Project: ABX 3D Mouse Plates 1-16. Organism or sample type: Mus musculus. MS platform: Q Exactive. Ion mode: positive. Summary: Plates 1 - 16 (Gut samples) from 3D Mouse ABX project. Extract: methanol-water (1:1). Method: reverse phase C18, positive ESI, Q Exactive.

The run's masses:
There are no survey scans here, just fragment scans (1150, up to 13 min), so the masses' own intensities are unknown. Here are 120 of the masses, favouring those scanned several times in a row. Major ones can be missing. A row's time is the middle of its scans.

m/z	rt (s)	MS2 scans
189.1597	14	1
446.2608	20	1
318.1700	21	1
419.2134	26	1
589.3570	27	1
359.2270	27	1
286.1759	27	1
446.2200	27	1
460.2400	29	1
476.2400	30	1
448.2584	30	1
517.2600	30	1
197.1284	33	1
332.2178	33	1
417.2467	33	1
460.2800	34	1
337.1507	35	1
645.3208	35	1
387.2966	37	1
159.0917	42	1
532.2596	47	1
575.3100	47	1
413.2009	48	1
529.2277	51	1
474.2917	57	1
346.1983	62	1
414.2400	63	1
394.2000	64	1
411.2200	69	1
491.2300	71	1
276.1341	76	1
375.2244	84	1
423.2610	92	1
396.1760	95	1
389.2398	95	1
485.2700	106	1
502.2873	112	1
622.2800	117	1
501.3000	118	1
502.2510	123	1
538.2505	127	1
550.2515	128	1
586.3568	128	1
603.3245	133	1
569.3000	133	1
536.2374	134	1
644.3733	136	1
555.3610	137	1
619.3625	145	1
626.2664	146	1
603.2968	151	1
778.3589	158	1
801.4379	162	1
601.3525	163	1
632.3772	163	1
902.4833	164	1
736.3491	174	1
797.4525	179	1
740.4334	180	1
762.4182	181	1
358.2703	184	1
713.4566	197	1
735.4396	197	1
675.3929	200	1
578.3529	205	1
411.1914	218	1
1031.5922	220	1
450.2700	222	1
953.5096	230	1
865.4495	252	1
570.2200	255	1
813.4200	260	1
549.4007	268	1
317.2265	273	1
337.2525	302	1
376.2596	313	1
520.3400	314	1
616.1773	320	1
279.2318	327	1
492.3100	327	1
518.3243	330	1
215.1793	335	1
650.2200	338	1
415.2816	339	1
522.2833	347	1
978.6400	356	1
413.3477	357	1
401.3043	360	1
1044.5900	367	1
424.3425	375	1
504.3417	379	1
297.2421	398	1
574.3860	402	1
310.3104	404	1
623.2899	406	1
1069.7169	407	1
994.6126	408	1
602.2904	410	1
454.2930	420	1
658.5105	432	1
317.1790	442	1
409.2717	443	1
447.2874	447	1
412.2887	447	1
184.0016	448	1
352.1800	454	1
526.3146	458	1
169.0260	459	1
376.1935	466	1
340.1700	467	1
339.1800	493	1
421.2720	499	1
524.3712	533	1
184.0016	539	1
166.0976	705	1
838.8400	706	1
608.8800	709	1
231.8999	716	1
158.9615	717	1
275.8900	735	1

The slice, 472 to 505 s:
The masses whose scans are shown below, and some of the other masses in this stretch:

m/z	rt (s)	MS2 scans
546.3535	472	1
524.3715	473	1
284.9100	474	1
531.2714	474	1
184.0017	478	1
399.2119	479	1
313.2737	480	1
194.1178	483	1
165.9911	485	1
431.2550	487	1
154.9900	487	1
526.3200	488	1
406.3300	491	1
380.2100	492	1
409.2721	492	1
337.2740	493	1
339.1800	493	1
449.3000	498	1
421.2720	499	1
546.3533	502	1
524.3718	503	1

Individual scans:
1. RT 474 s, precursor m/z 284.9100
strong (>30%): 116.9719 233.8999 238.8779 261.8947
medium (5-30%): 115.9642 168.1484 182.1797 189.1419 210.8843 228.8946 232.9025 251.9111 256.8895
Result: Likely inorganic or metal-containing ion. (p = 0.80)

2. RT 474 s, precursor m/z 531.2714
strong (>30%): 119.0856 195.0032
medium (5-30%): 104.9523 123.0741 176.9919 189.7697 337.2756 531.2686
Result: Tentative composition C24H45NaO9P+. Another ion of the same compound would help confirm this. (p = 0.62).
Fragment ions: m/z 531.2686 precursor; m/z 195.0032 C3H9NaO6P+; m/z 176.9919 C3H7NaO5P+; m/z 119.0856 C9H11+

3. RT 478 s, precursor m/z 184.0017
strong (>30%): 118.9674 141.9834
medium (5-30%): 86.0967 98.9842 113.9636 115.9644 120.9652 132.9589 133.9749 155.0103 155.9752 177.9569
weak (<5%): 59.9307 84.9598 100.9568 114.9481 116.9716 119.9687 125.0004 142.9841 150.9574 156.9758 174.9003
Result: Likely inorganic or metal-containing ion. (p = 0.80)

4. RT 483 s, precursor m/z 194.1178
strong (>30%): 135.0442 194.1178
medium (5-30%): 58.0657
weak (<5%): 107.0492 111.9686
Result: Tentatively (4-carboxyphenyl)methyl-trimethylazanium, C[N+](C)(C)Cc1ccc(C(=O)O)cc1 (C11H16NO2, [M]+). (p = 0.58).
Fragment ions: m/z 194.1178 precursor; m/z 135.0442 C8H7O2+ loss of C3H9N; m/z 58.0657 C3H8N+
Ranked candidates for C11H16NO2 [M]+: (4-carboxyphenyl)methyl-trimethylazanium, C[N+](C)(C)Cc1ccc(C(=O)O)cc1 0.58; (3-carboxyphenyl)methyl-trimethylazanium, C[N+](C)(C)Cc1cccc(C(=O)O)c1 0.06; something else 0.36

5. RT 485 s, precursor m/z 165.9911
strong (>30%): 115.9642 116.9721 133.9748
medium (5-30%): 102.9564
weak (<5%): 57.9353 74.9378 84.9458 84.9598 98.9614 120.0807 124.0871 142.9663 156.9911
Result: Likely inorganic or metal-containing ion. (p = 0.80)

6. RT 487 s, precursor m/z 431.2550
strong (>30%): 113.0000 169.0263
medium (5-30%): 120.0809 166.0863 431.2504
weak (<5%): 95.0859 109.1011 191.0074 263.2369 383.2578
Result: Tentative composition C20H41NaO6P+. This scan alone may not settle the call. (p = 0.66).
Fragment ions: m/z 431.2504 precursor; m/z 263.2369 C18H31O+; m/z 191.0074 C4H9NaO5P+; m/z 95.0859 C7H11+

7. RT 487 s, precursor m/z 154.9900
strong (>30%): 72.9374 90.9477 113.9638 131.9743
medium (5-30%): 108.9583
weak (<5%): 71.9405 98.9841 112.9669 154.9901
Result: Likely inorganic or metal-containing ion. (p = 0.80)

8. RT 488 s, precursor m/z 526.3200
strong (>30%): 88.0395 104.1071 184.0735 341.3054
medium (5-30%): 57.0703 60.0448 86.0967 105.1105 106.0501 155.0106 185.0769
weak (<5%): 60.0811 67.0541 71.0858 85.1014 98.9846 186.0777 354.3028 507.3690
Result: Low-mass fragments fit 106.0501 C3H8NO3+, 104.1071 C5H14NO+, 88.0395 C3H6NO2+, 86.0967 C5H12N+, 60.0448 C2H6NO+, 57.0703 C4H9+. Often a marker: 104.1071 (choline); isomers are possible.

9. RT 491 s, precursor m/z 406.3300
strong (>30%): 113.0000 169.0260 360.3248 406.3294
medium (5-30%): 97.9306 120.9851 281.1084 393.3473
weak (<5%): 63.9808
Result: Tentative composition C23H45NNaO3+. This scan alone may not settle the call.

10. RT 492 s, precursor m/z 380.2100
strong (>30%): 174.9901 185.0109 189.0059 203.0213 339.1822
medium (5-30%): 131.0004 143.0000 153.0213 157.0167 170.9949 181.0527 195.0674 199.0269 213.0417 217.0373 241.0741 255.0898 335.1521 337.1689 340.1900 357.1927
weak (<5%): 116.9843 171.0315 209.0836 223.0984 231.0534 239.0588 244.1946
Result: Likely metal adduct ion. (p = 0.87)

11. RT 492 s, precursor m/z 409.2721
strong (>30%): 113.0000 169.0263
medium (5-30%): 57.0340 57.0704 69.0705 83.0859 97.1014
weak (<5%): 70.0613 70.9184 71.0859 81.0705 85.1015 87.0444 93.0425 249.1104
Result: Likely formula C20H41O6P ([M+H]+, ion C20H42O6P+). (p = 0.89).
Fragment ions: m/z 169.0263 C4H10O5P+; m/z 113.0000 CH6O4P+; m/z 97.1014 C7H13+; m/z 83.0859 C6H11+; m/z 69.0705 C5H9+; m/z 57.0704 C4H9+; m/z 57.0340 C3H5O+
Ranked candidates for C20H41O6P [M+H]+: CCCCCCCCCCCCCCCC1OCC(COP(=O)(O)OC)O1 (in silico) 0.19; something else 0.81

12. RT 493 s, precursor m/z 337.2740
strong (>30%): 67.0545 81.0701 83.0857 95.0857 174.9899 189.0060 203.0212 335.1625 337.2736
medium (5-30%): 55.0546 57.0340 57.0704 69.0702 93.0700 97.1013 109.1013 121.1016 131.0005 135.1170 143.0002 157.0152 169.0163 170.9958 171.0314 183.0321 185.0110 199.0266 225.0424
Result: Composition C21H37O3+; not identified further.

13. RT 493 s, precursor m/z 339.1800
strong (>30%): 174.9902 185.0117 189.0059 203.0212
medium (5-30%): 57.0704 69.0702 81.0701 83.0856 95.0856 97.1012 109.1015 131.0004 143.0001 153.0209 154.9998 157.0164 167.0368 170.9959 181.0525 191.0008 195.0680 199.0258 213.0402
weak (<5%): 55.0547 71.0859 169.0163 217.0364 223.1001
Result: Tentative composition C18H27O6+. This spectrum alone may not be enough to confirm it. Much of the strong signal is not assigned to this ion.

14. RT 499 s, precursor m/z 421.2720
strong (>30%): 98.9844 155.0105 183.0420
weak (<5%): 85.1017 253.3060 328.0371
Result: Tentative composition C21H42O6P+. (p = 0.58).
Fragment ions: m/z 183.0420 C5H12O5P+; m/z 155.0105 C3H8O5P+; m/z 98.9844 H4O4P+

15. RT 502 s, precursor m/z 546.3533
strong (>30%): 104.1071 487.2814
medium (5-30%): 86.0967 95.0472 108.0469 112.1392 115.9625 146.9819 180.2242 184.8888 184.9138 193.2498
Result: Tentatively the lipid LPC 18:0 (C26H54NO7P, [M+Na]+). (p = 0.60).
Fragment ions: m/z 487.2814 C23H45NaO7P+ loss of C3H9N; m/z 146.9819 C2H5NaO4P+; m/z 104.1071 C5H14NO+; m/z 95.0472 C4H8NaO+; m/z 86.0967 C5H12N+

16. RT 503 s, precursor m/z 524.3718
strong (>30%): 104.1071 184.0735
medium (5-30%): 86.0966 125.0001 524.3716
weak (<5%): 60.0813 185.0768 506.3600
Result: Comes out with scan 15, and together they fit one molecule, C26H54NO7P, as [M+Na]+ there and [M+H]+ here. LPC 18:0, C26H54NO7P, [M+H]+; lysophosphatidylcholine by its class-specific fragments. Branching and the place of the chain on the backbone are not determined.
Fragment ions: m/z 524.3716 precursor; m/z 184.0735 C5H15NO4P+; m/z 125.0001 C2H6O4P+; m/z 104.1071 C5H14NO+; m/z 86.0966 C5H12N+; m/z 60.0813 C3H10N+

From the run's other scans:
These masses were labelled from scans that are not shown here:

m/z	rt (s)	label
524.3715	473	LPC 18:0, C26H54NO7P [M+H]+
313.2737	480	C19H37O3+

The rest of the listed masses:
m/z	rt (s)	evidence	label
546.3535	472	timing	probably [M+Na]+ of the molecule that gives 524.3715 (LPC 18:0)
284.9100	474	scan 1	probably an inorganic or metal-containing ion
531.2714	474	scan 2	tentatively C24H45NaO9P+
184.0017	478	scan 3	probably an inorganic or metal-containing ion
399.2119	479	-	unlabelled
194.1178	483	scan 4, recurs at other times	tentatively (4-carboxyphenyl)methyl-trimethylazanium, C11H16NO2 [M]+, usually a lab contaminant (perhaps background, or a peak's tail)
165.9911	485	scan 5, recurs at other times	probably an inorganic or metal-containing ion (perhaps background, or a peak's tail)
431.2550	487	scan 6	tentatively C20H41NaO6P+
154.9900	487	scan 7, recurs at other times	probably an inorganic or metal-containing ion (perhaps background, or a peak's tail)
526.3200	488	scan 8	unlabelled
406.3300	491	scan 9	tentatively C23H45NNaO3+
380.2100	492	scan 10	probably a metal adduct ion
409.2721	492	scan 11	probably C20H41O6P [M+H]+
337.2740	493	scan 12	probably C21H37O3+
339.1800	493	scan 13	tentatively C18H27O6+ (the spectrum may be mixed)
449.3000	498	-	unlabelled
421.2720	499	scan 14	tentatively C21H42O6P+
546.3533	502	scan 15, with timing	probably [M+Na]+ of the molecule that gives 524.3718 (LPC 18:0)
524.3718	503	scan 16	LPC 18:0, C26H54NO7P [M+H]+

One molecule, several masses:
- At 473 s, 2 masses probably come from one molecule, LPC 18:0 (C26H54NO7P): 524.3715 [M+H]+ and 546.3535 [M+Na]+.
- At 503 s, 2 masses probably come from one molecule, LPC 18:0 (C26H54NO7P): 524.3718 [M+H]+ and 546.3533 [M+Na]+.